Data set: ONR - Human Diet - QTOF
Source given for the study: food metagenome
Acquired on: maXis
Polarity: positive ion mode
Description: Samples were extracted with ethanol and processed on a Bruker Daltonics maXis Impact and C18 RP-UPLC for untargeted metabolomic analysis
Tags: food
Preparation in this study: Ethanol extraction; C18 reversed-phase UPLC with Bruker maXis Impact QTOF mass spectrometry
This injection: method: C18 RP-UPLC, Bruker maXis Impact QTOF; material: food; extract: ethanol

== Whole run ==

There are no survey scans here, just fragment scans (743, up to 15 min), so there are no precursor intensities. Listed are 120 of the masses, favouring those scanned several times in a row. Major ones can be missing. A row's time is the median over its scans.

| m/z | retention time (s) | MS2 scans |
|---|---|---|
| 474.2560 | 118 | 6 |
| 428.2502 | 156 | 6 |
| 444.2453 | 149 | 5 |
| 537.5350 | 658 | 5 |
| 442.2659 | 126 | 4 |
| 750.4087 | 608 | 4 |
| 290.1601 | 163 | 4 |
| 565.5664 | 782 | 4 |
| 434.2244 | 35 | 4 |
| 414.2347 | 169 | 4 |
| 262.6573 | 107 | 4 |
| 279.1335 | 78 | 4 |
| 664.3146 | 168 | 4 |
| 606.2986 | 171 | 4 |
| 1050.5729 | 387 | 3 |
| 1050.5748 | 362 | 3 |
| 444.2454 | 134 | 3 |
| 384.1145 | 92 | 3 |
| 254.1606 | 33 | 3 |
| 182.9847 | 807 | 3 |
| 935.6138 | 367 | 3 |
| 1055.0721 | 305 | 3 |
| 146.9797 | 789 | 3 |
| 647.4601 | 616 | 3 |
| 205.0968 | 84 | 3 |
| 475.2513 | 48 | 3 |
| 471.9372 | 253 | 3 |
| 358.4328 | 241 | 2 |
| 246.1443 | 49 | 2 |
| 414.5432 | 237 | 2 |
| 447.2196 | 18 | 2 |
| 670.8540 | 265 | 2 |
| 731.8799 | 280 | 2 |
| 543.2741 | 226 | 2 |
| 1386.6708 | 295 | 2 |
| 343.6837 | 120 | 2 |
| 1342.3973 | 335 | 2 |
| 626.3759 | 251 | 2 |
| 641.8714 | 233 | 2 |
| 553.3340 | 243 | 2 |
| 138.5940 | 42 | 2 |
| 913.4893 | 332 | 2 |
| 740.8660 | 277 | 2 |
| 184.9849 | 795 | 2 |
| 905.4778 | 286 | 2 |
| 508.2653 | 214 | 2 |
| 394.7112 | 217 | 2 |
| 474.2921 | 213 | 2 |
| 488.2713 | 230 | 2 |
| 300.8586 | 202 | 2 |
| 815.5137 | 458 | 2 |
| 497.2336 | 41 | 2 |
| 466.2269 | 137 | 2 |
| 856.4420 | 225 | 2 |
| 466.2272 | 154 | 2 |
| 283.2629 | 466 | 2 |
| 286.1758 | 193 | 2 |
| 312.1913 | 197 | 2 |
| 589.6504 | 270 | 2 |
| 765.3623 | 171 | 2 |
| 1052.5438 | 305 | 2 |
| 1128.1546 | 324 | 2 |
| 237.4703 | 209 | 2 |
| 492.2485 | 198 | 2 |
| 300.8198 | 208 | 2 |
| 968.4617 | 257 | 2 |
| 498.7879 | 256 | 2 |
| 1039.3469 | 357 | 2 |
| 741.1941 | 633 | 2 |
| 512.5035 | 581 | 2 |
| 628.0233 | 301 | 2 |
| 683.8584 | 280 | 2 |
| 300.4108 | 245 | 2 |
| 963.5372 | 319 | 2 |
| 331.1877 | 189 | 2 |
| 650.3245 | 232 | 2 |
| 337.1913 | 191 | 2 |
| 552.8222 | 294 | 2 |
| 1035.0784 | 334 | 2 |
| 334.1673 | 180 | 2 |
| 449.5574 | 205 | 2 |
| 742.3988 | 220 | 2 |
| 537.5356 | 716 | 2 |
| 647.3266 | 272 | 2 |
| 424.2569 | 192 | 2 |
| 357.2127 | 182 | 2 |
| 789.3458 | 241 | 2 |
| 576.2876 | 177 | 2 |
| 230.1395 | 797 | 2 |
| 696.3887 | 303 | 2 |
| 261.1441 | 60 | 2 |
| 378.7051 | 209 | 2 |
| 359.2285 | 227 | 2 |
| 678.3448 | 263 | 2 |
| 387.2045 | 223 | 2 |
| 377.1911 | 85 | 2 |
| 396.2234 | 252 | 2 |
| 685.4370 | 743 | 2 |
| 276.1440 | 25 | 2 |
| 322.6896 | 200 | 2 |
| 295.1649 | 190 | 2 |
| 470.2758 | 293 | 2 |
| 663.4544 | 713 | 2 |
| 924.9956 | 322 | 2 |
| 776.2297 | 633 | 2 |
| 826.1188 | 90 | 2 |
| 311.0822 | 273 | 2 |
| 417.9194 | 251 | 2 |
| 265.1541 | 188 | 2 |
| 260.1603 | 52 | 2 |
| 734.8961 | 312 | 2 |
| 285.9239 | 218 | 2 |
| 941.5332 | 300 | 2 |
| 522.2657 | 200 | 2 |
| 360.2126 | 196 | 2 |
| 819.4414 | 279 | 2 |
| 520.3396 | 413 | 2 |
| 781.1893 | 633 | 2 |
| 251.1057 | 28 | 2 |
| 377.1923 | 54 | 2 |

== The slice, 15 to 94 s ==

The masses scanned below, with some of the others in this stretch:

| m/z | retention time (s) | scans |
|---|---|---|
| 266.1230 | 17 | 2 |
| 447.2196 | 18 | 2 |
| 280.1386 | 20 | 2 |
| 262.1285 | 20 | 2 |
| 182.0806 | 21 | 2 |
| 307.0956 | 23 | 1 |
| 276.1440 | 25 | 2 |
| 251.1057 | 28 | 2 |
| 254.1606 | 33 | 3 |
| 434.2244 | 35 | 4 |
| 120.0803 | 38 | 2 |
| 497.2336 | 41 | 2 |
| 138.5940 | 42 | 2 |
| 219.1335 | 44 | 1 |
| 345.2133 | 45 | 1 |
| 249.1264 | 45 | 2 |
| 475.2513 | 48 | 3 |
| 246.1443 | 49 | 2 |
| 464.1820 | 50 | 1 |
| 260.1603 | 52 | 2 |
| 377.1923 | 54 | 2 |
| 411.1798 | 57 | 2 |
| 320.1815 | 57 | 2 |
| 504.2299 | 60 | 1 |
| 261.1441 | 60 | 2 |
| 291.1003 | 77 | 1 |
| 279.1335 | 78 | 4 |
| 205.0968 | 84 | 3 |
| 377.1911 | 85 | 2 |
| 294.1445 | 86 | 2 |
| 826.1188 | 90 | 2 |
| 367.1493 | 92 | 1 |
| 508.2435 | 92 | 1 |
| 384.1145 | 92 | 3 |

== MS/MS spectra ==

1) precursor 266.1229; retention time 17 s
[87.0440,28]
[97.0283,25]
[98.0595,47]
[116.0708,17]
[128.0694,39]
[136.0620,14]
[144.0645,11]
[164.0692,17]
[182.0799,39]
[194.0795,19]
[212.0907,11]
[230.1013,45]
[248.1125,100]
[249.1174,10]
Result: Likely formula C10H19NO7 ([M+H]+, ion C10H20NO7+). (p = 0.96).
Ranked candidates for C10H19NO7 [M+H]+: 1-[(3-carboxypropyl)amino]-1-deoxy-fructofuranose, O=C(O)CCCNCC1(O)OC(CO)C(O)C1O 0.30; O=C(O)CCCNCC1(O)OCC(O)C(O)C1O 0.09; O=C(O)CCCNC1C(O)OC(CO)C(O)C1O 0.06; O=C(O)CCCNCC(=O)C(O)C(O)C(O)CO 0.04; O=C(O)CCCNCC1OC(O)(CO)C(O)C1O 0.03; not listed 0.48
Fragment ions: 248.1125 C10H18NO6+ (loss of H2O); 230.1013 C10H16NO5+ (loss of 2 H2O); 212.0907 C10H14NO4+ (loss of 3 H2O); 194.0795 C10H12NO3+; 182.0799 C9H12NO3+; 164.0692 C9H10NO2+; 144.0645 C6H10NO3+ (loss of C4H10O4); 128.0694 C6H10NO2+ (loss of C4H10O5); 116.0708 C5H10NO2+ (loss of C5H10O5); 98.0595 C5H8NO+ (loss of C5H12O6); 97.0283 C5H5O2+; 87.0440 C4H7O2+ (loss of C6H13NO5)

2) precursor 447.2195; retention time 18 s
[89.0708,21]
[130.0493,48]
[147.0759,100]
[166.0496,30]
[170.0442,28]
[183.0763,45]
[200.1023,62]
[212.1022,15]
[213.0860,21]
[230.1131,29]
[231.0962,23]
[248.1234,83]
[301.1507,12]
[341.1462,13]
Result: Likely formula C17H30N6O8 ([M+H]+, ion C17H31N6O8+). (p = 0.99).
Ranked candidates for C17H30N6O8 [M+H]+: CC(N)C(=O)NC(CCC(N)=O)C(=O)NC(C(=O)NC(CCC(N)=O)C(=O)O)C(C)O (in silico) 0.16; not listed 0.84
Fragment ions: 301.1507 C12H21N4O5+ (loss of C5H10N2O3); 248.1234 C9H18N3O5+ (loss of C8H13N3O3); 231.0962 C9H15N2O5+; 230.1131 C9H16N3O4+; 213.0860 C9H13N2O4+; 212.1022 C9H14N3O3+; 200.1023 C8H14N3O3+; 183.0763 C8H11N2O3+; 170.0442 C7H8NO4+; 166.0496 C8H8NO3+; 147.0759 C5H11N2O3+; 130.0493 C5H8NO3+; 89.0708 C3H9N2O+

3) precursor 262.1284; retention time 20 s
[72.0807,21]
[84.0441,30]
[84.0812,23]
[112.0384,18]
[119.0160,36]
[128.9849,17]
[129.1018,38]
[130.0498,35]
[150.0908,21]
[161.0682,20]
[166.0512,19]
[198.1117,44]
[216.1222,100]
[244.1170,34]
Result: Ion formula C11H20NO6+; adduct and structure open. (p = 0.99). Likely class: Carboxylic acids and derivatives.
Ranked candidates for C11H21NO7 [M+H-H2O]+: CC(C)C(NCC(=O)C(O)C(O)C(O)CO)C(=O)O 0.14; N-(1-deoxy-fructopyranos-1-yl)-valine betaine, CC(C)C(NCC1(O)OCC(O)C(O)C1O)C(=O)O 0.08; N-(1-Deoxy-1-fructosyl)valine, CC(C)C(NCC1(O)OC(CO)C(O)C1O)C(=O)O 0.07; not listed 0.71
Fragment ions: 244.1170 C11H18NO5+ (loss of H2O); 216.1222 C10H18NO4+ (loss of CH2O2); 198.1117 C10H16NO3+ (loss of CH2O2 + H2O); 150.0908 C9H12NO+; 130.0498 C5H8NO3+ (loss of C6H12O3); 112.0384 C5H6NO2+ (loss of C6H14O4); 84.0812 C5H10N+ (loss of C6H10O6); 84.0441 C4H6NO+ (loss of C7H14O5); 72.0807 C4H10N+ (loss of C7H10O6)

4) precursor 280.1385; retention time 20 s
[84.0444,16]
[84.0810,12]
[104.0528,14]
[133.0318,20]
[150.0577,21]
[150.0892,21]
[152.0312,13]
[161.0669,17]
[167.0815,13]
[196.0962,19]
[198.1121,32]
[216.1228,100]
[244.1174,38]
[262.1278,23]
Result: Likely formula C11H21NO7 ([M+H]+, ion C11H22NO7+). (p = 0.96).
Ranked candidates for C11H21NO7 [M+H]+: CC(C)C(NCC(=O)C(O)C(O)C(O)CO)C(=O)O 0.22; N-(1-Deoxy-1-fructosyl)valine, CC(C)C(NCC1(O)OC(CO)C(O)C1O)C(=O)O 0.20; N-(1-deoxy-fructopyranos-1-yl)-valine betaine, CC(C)C(NCC1(O)OCC(O)C(O)C1O)C(=O)O 0.19; CC(C)C(NC(C=O)C(O)C(O)C(O)CO)C(=O)O 0.08; not listed 0.31
Fragment ions: 262.1278 C11H20NO6+ (loss of H2O); 244.1174 C11H18NO5+ (loss of 2 H2O); 216.1228 C10H18NO4+ (loss of CH2O2 + H2O); 198.1121 C10H16NO3+; 196.0962 C10H14NO3+; 84.0810 C5H10N+ (loss of C6H12O7); 84.0444 C4H6NO+ (loss of C7H16O6)

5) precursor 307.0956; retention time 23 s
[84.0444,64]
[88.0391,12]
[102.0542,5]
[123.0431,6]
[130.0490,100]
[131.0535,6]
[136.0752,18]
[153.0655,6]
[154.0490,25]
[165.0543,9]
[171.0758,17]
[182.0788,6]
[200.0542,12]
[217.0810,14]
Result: Ion formula C11H19N2O6S+; adduct and structure open. (p = 0.99). Likely class: Carboxylic acids and derivatives.
Ranked candidates for C11H18N2O6S [M+H]+: Glutamyl-S-(C3H5)-Cysteine sulfoxide, CC=C[S+]([O-])CC(NC(=O)CCC(N)C(=O)O)C(=O)O 0.25; not listed 0.75
Fragment ions: 217.0810 C8H13N2O5+ (loss of C3H6OS); 200.0542 C8H10NO5+ (loss of C3H9NOS); 171.0758 C7H11N2O3+ (loss of C4H8O3S); 165.0543 C9H9O3+; 154.0490 C7H8NO3+ (loss of C4H11NO3S); 153.0655 C7H9N2O2+ (loss of C4H10O4S); 136.0752 C8H10NO+ (loss of C3H9NO5S); 130.0490 C5H8NO3+ (loss of C6H11NO3S); 123.0431 C7H7O2+ (loss of C4H12N2O4S); 102.0542 C4H8NO2+; 88.0391 C3H6NO2+; 84.0444 C4H6NO+

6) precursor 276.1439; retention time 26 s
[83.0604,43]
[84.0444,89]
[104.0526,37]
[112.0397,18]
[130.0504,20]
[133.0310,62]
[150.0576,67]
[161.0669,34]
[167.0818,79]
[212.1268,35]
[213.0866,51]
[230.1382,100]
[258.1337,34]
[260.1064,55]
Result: Tentative composition C12H22NO6+. (p = 0.84).
Ranked candidates for C12H23NO7 [M+H-H2O]+: CC(C)CC(NC(C=O)C(O)C(O)C(O)CO)C(=O)O 0.39; CCC(C)C(NC(C=O)C(O)C(O)C(O)CO)C(=O)O (in silico) 0.05; not listed 0.56
Fragment ions: 258.1337 C12H20NO5+ (loss of H2O); 230.1382 C11H20NO4+ (loss of CH2O2); 212.1268 C11H18NO3+ (loss of CH2O2 + H2O); 130.0504 C5H8NO3+ (loss of C7H14O3); 112.0397 C5H6NO2+ (loss of C7H16O4); 84.0444 C4H6NO+ (loss of C8H16O5)

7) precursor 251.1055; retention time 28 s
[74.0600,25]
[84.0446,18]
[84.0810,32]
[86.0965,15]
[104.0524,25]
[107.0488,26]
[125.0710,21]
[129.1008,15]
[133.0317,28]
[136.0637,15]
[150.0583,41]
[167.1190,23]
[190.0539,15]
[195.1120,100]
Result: Ion formula C9H19N2O4S+; adduct and structure open. (p = 0.98).
Fragment ions: 150.0583 C5H12NO2S+ (loss of C4H7NO2); 136.0637 C7H8N2O+•; 133.0317 C5H9O2S+ (loss of C4H10N2O2); 129.1008 C6H13N2O+ (loss of C3H6O3S); 125.0710 C6H9N2O+; 107.0488 C7H7O+; 104.0524 C4H10NS+ (loss of C5H9NO4); 86.0965 C5H12N+ (loss of C4H7NO4S); 84.0810 C5H10N+ (loss of C4H9NO4S); 84.0446 C4H6NO+ (loss of C5H13NO3S); 74.0600 C3H8NO+ (loss of C6H11NO3S)

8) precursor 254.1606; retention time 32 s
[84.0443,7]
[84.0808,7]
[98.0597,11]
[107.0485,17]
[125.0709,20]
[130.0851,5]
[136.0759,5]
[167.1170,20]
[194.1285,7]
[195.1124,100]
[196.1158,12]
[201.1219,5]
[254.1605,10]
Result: Tentatively Verpacamide A, NC(N)=NCCCC1NC(=O)C2CCCN2C1=O or a related isomer (C11H19N5O2, [M+H]+). (p = 0.64). Likely class: Carboxylic acids and derivatives.
Fragment ions: 254.1605 precursor; 195.1124 C10H15N2O2+ (loss of CH5N3); 194.1285 C10H16N3O+ (loss of CH4N2O); 167.1170 C9H15N2O+ (loss of C2H5N3O); 136.0759 C8H10NO+ (loss of C3H10N4O); 130.0851 C6H12NO2+ (loss of C5H8N4); 125.0709 C6H9N2O+ (loss of C5H11N3O); 107.0485 C7H7O+ (loss of C4H13N5O); 98.0597 C5H8NO+ (loss of C6H12N4O); 84.0808 C5H10N+ (loss of C6H10N4O2); 84.0443 C4H6NO+ (loss of C7H14N4O)

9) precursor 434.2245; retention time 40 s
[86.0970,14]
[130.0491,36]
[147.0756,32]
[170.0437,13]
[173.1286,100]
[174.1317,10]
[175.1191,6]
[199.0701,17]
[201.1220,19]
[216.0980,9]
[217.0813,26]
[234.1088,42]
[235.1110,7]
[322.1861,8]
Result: Likely formula C17H31N5O8 ([M+H]+, ion C17H32N5O8+). (p = 0.98).
Ranked candidates for C17H31N5O8 [M+H]+: CCC(C)C(NC(=O)C(N)CO)C(=O)NC(CO)C(=O)NC(CCC(N)=O)C(=O)O (in silico) 0.08; CC(C)CC(NC(=O)C(N)CO)C(=O)NC(CO)C(=O)NC(CCC(N)=O)C(=O)O (in silico) 0.07; not listed 0.85
Fragment ions: 217.0813 C8H13N2O5+; 216.0980 C8H14N3O4+; 201.1220 C9H17N2O3+; 199.0701 C8H11N2O4+; 175.1191 C6H15N4O2+; 173.1286 C8H17N2O2+; 170.0437 C7H8NO4+; 147.0756 C5H11N2O3+; 130.0491 C5H8NO3+; 86.0970 C5H12N+

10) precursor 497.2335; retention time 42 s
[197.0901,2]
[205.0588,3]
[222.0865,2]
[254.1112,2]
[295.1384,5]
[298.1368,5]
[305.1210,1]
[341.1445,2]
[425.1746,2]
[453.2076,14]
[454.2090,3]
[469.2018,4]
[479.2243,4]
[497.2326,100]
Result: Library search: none. No confident formula. Mass differences fit C2H4 to 469.2018.

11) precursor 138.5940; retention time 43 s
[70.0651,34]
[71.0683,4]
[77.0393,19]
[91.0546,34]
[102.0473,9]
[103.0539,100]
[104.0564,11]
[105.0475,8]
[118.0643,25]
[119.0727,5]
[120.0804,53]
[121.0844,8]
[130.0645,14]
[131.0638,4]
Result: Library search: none. No confident formula.

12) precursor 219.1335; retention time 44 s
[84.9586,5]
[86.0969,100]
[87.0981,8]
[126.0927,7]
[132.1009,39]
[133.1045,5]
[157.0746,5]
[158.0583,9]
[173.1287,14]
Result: Likely formula C9H18N2O4 ([M+H]+, ion C9H19N2O4+). (p = 0.97). Likely class: Carboxylic acids and derivatives.
Fragment ions: 173.1287 C8H17N2O2+ (loss of CH2O2); 132.1009 C6H14NO2+ (loss of C3H5NO2); 86.0969 C5H12N+ (loss of C4H7NO4)

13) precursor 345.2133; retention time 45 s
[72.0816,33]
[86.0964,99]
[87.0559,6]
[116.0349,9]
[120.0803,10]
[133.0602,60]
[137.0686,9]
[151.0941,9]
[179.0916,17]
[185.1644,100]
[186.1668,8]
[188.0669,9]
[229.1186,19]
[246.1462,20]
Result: Likely formula C15H28N4O5 ([M+H]+, ion C15H29N4O5+). (p = 0.98).
Ranked candidates for C15H28N4O5 [M+H]+: Val-Leu-Asn, CC(C)CC(NC(=O)C(N)C(C)C)C(=O)NC(CC(N)=O)C(=O)O 0.21; Val-Ile-Asn, CCC(C)C(NC(=O)C(N)C(C)C)C(=O)NC(CC(N)=O)C(=O)O 0.08; not listed 0.71
Fragment ions: 229.1186 C10H17N2O4+ (loss of C5H12N2O); 188.0669 C6H10N3O4+ (loss of C9H19NO); 185.1644 C10H21N2O+ (loss of C5H8N2O4); 133.0602 C4H9N2O3+; 116.0349 C4H6NO3+; 87.0559 C3H7N2O+; 86.0964 C5H12N+

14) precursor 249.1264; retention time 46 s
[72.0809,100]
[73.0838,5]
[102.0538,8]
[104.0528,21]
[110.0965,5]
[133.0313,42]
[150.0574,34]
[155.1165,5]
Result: C10H20N2O3S, [M+H]+: CSCCC(NC(=O)C(N)C(C)C)C(=O)O or an isomer (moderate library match).
Fragment ions: 155.1165 C8H15N2O+ (loss of C2H6O2S); 150.0574 C5H12NO2S+ (loss of C5H9NO); 133.0313 C5H9O2S+ (loss of C5H12N2O); 104.0528 C4H10NS+ (loss of C6H11NO3); 102.0538 C4H8NO2+ (loss of C6H13NOS); 72.0809 C4H10N+ (loss of C6H11NO3S)

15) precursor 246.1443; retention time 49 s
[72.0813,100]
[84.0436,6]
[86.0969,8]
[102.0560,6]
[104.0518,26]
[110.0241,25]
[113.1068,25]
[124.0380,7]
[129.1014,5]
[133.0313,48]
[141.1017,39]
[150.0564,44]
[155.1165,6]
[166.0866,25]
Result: Likely formula C10H19N3O4 ([M+H]+, ion C10H20N3O4+). (p = 0.94).
Fragment ions: 166.0866 C9H12NO2+; 155.1165 C8H15N2O+ (loss of C2H5NO3); 141.1017 C7H13N2O+ (loss of C3H7NO3); 129.1014 C6H13N2O+ (loss of C4H7NO3); 124.0380 C6H6NO2+; 113.1068 C6H13N2+ (loss of C4H7NO4); 110.0241 C5H4NO2+; 86.0969 C5H12N+ (loss of C5H8N2O4); 84.0436 C4H6NO+ (loss of C6H14N2O3); 72.0813 C4H10N+ (loss of C6H10N2O4)

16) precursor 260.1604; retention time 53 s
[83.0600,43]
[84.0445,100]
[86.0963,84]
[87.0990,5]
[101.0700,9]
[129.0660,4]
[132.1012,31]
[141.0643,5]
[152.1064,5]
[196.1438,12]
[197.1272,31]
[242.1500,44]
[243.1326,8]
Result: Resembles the [M+H]+ spectrum of gamma-Glutamylleucine (CC(C)CC(NC(=O)CCC(N)C(=O)O)C(=O)O, m/z 261.1445); the precursor differs by +HN -O. Ion C11H22N3O4+, neutral C11H21N3O4. Most simply O replaced by NH (such as acid to amide), position undetermined. The scaffold is a hypothesis.
Fragment ions: 197.1272 C10H17N2O2+ (loss of CH5NO2); 196.1438 C10H18N3O+ (loss of CH2O2 + H2O); 152.1064 C9H14NO+ (loss of C2H8N2O3); 141.0643 C6H9N2O2+ (loss of C5H13NO2); 132.1012 C6H14NO2+ (loss of C5H8N2O2); 129.0660 C5H9N2O2+ (loss of C6H13NO2); 86.0963 C5H12N+ (loss of C6H10N2O4); 84.0445 C4H6NO+ (loss of C7H16N2O3); 83.0600 C4H7N2+ (loss of C7H15NO4)

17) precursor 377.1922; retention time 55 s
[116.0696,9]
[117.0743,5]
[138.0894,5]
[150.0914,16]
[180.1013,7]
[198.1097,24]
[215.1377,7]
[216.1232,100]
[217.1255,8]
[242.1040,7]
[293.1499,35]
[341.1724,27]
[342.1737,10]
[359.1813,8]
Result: Likely formula C16H28N2O8 ([M+H]+, ion C16H29N2O8+). (p = 0.98).
Ranked candidates for C16H28N2O8 [M+H]+: CC(C)C(NCC(=O)C(O)C(O)C(O)CO)C(=O)N1CCCC1C(=O)O (in silico) 0.14; not listed 0.86
Fragment ions: 359.1813 C16H27N2O7+ (loss of H2O); 293.1499 C15H21N2O4+; 216.1232 C10H18NO4+ (loss of C6H11NO4); 215.1377 C10H19N2O3+ (loss of C6H10O5); 180.1013 C10H14NO2+ (loss of C6H15NO6); 150.0914 C9H12NO+; 116.0696 C5H10NO2+

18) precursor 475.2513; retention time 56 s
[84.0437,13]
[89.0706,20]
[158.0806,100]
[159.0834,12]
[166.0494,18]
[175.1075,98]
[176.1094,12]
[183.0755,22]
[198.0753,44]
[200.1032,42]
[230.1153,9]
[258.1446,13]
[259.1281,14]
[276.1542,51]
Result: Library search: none. Formula candidates: C19H35N6O8+ 0.15. Fragments with one fitting formula: 89.0706 C3H9N2O+, 84.0437 C4H6NO+.

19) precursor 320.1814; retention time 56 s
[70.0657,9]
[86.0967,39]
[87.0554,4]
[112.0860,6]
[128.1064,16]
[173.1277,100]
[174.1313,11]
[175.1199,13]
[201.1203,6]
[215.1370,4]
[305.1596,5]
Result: Likely formula C13H25N3O6 ([M+H]+, ion C13H26N3O6+). (p = 0.97).
Ranked candidates for C13H25N3O6 [M+H]+: Ser-Ile-Thr, CCC(C)C(NC(=O)C(N)CO)C(=O)NC(C(=O)O)C(C)O 0.26; Ser-Leu-Thr, CC(C)CC(NC(=O)C(N)CO)C(=O)NC(C(=O)O)C(C)O 0.11; not listed 0.63
Fragment ions: 215.1370 C10H19N2O3+ (loss of C3H7NO3); 173.1277 C8H17N2O2+ (loss of C5H9NO4); 128.1064 C7H14NO+ (loss of C6H12N2O5); 112.0860 C5H10N3+; 87.0554 C3H7N2O+; 86.0967 C5H12N+; 70.0657 C4H8N+

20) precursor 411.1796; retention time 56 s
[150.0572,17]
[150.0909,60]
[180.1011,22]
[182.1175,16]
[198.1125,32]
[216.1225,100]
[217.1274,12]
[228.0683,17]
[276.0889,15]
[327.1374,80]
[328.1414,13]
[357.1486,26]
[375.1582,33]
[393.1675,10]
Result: Likely formula C16H30N2O8S ([M+H]+, ion C16H31N2O8S+). (p = 0.88).
Ranked candidates for C16H30N2O8S [M+H]+: CSCCC(NC(=O)C(NCC(=O)C(O)C(O)C(O)CO)C(C)C)C(=O)O (in silico) 0.09; CSCCC(NC(=O)C(NCC1(O)OCC(O)C(O)C1O)C(C)C)C(=O)O (in silico) 0.04; not listed 0.87
Fragment ions: 393.1675 C16H29N2O7S+ (loss of H2O); 375.1582 C16H27N2O6S+ (loss of 2 H2O); 357.1486 C16H25N2O5S+ (loss of 3 H2O); 327.1374 C15H23N2O4S+; 276.0889 C11H18NO5S+ (loss of C5H13NO3); 216.1225 C10H18NO4+ (loss of C6H13NO4S); 198.1125 C10H16NO3+; 182.1175 C10H16NO2+; 180.1011 C10H14NO2+; 150.0909 C9H12NO+; 150.0572 C5H12NO2S+

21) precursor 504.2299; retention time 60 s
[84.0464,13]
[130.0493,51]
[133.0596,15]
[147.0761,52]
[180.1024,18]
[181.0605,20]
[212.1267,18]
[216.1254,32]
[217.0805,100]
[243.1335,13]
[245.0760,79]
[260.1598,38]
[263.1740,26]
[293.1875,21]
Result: Likely formula C20H33N5O10 ([M+H]+, ion C20H34N5O10+). (p = 0.89).
Fragment ions: 293.1875 C19H23N3+•; 263.1740 C15H23N2O2+; 260.1598 C11H22N3O4+; 245.0760 C9H13N2O6+; 243.1335 C11H19N2O4+; 217.0805 C8H13N2O5+; 216.1254 C13H16N2O+•; 212.1267 C11H18NO3+; 181.0605 C8H9N2O3+; 180.1024 C10H14NO2+; 147.0761 C5H11N2O3+; 133.0596 C4H9N2O3+; 130.0493 C5H8NO3+

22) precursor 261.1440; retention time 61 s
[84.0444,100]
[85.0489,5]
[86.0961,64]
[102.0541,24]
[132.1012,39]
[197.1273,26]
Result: Likely formula C11H20N2O5 ([M+H]+, ion C11H21N2O5+). (p = 1.00).
Ranked candidates for C11H20N2O5 [M+H]+: Glu-Leu, CC(C)CC(NC(=O)C(N)CCC(=O)O)C(=O)O 0.50; glutamylisoleucine, CCC(C)C(NC(=O)C(N)CCC(=O)O)C(=O)O 0.04; not listed 0.46
Fragment ions: 197.1273 C10H17N2O2+ (loss of CH2O2 + H2O); 132.1012 C6H14NO2+ (loss of C5H7NO3); 102.0541 C4H8NO2+ (loss of C7H13NO3); 86.0961 C5H12N+ (loss of C6H9NO5); 84.0444 C4H6NO+ (loss of C7H15NO4)

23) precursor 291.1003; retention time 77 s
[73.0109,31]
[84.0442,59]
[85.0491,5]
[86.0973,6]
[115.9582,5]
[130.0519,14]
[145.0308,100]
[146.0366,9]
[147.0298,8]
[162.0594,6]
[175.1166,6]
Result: Tentative: Glutamyl-S-allylcysteine (C11H18N2O5S, [M+H]+), C=CCSCC(NC(=O)CCC(N)C(=O)O)C(=O)O, or a close isomer.
Fragment ions: 145.0308 C6H9O2S+ (loss of C5H10N2O3); 130.0519 C8H6N2+•; 84.0442 C4H6NO+; 73.0109 C3H5S+

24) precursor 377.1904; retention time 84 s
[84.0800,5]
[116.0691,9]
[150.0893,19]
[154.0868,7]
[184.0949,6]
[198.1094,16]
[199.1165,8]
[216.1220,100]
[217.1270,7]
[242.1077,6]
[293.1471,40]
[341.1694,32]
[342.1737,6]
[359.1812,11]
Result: Likely formula C16H28N2O8 ([M+H]+, ion C16H29N2O8+). (p = 0.98).
Ranked candidates for C16H28N2O8 [M+H]+: CC(C)C(NCC(=O)C(O)C(O)C(O)CO)C(=O)N1CCCC1C(=O)O (in silico) 0.14; not listed 0.86
Fragment ions: 359.1812 C16H27N2O7+ (loss of H2O); 341.1694 C16H25N2O6+ (loss of 2 H2O); 293.1471 C15H21N2O4+; 216.1220 C10H18NO4+ (loss of C6H11NO4); 184.0949 C9H14NO3+ (loss of C7H15NO5); 154.0868 C8H12NO2+; 84.0800 C5H10N+

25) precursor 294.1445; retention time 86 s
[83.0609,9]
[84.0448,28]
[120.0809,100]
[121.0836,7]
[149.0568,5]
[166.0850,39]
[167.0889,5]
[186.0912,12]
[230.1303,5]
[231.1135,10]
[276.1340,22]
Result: Likely Gln-Phe, NC(=O)CCC(N)C(=O)NC(Cc1ccccc1)C(=O)O or a close isomer (C14H19N3O4, [M+H]+). (p = 0.75). Likely class: Carboxylic acids and derivatives.
Fragment ions: 276.1340 C14H18N3O3+ (loss of H2O); 231.1135 C13H15N2O2+ (loss of CH5NO2); 186.0912 C12H12NO+ (loss of C2H8N2O3); 166.0850 C9H12NO2+ (loss of C5H8N2O2); 84.0448 C4H6NO+; 83.0609 C4H7N2+

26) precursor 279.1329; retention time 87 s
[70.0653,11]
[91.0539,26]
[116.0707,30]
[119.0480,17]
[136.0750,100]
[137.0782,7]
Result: tyrosyl-proline, C14H18N2O4, [M+H]+, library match (level 2). SMILES NC(Cc1ccc(O)cc1)C(=O)N1CCCC1C(=O)O.
Fragment ions: 136.0750 C8H10NO+ tyrosine immonium; 119.0480 C8H7O+ (loss of C6H12N2O3); 116.0707 C5H10NO2+ (loss of C9H9NO2); 91.0539 C7H7+ benzyl/tropylium; 70.0653 C4H8N+ pyrrolinium (proline/pyrrolidine immonium)

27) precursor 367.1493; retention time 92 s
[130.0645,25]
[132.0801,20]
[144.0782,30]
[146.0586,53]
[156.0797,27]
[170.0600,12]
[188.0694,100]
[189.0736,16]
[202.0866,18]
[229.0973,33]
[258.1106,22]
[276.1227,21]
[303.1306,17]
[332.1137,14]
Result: Tentative: 1-beta-D-Glucopyranosyl-L-tryptophan (C17H22N2O7, [M+H]+), NC(Cc1cn(C2OC(CO)C(O)C(O)C2O)c2ccccc12)C(=O)O, or a close isomer.
Fragment ions: 332.1137 C17H18NO6+ (loss of H2O + NH3); 303.1306 C13H21NO7+•; 276.1227 C15H18NO4+ (loss of C2H5NO3); 258.1106 C15H16NO3+ (loss of C2H7NO4); 229.0973 C13H13N2O2+ (loss of C4H10O5); 202.0866 C12H12NO2+ (loss of C5H11NO5); 188.0694 C11H10NO2+ (loss of C6H13NO5); 170.0600 C11H8NO+ (loss of C6H15NO6); 156.0797 C11H10N+; 146.0586 C9H8NO+; 132.0801 C9H10N+; 130.0645 C9H8N+

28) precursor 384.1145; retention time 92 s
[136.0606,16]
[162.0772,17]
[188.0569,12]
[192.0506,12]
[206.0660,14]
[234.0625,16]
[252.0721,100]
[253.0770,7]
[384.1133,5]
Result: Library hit: S-N6-succinyladenosine; C14H17N5O8; [M+H]+; O=C(O)CC(Nc1ncnc2c1ncn2C1OC(CO)C(O)C1O)C(=O)O.
Fragment ions: 384.1133 precursor; 252.0721 C9H10N5O4+ (loss of C5H8O4); 188.0569 C8H6N5O+ (loss of C6H12O7); 162.0772 C7H8N5+

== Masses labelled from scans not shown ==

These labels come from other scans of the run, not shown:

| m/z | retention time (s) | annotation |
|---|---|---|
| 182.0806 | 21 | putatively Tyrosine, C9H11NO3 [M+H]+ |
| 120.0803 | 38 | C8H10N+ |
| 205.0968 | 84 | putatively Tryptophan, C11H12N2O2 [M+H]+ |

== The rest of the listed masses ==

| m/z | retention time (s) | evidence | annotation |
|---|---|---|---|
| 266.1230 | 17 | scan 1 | probably C10H19NO7 [M+H]+ |
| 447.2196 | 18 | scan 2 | probably C17H30N6O8 [M+H]+ |
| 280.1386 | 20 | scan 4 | probably C11H21NO7 [M+H]+ |
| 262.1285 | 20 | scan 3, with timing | probably [M+H-H2O]+ of the molecule that gives 280.1386 (C11H21NO7) |
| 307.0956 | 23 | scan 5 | C11H19N2O6S+ |
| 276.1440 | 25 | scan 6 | tentatively C12H22NO6+ |
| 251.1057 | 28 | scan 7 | C9H19N2O4S+ |
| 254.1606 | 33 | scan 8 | tentatively Verpacamide A or an isomer, C11H19N5O2 [M+H]+ |
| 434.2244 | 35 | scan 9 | probably C17H31N5O8 [M+H]+ |
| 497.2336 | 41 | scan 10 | unassigned |
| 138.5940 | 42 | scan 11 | unassigned |
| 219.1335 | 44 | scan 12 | probably C9H18N2O4 [M+H]+ |
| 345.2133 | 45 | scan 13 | probably C15H28N4O5 [M+H]+ |
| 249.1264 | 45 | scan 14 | tentatively CSCCC(NC(=O)C(N)C(C)C)C(=O)O or an isomer, C10H20N2O3S [M+H]+ |
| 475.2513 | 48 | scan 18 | unassigned |
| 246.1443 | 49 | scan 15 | probably C10H19N3O4 [M+H]+ |
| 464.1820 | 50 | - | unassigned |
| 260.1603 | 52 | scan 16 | probably C11H21N3O4 [M+H]+ |
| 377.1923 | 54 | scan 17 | probably C16H28N2O8 [M+H]+ |
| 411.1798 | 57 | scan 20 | probably C16H30N2O8S [M+H]+ |
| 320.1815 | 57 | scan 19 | probably C13H25N3O6 [M+H]+ |
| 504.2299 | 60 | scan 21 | probably C20H33N5O10 [M+H]+ |
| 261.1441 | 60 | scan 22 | probably C11H20N2O5 [M+H]+ |
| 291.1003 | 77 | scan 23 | tentatively Glutamyl-S-allylcysteine or an isomer, C11H18N2O5S [M+H]+ |
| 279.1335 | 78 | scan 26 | putatively tyrosyl-proline, C14H18N2O4 [M+H]+ |
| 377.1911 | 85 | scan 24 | probably C16H28N2O8 [M+H]+ |
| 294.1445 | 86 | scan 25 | likely Gln-Phe or an isomer, C14H19N3O4 [M+H]+ |
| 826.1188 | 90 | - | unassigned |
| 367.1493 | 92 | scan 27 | tentatively 1-beta-D-Glucopyranosyl-L-tryptophan or an isomer, C17H22N2O7 [M+H]+ |
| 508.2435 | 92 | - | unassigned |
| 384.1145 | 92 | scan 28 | putatively S-N6-succinyladenosine, C14H17N5O8 [M+H]+ |

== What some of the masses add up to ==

- At 20 s, 2 masses probably come from one molecule, C11H21NO7: 280.1386 [M+H]+ and 262.1285 [M+H-H2O]+.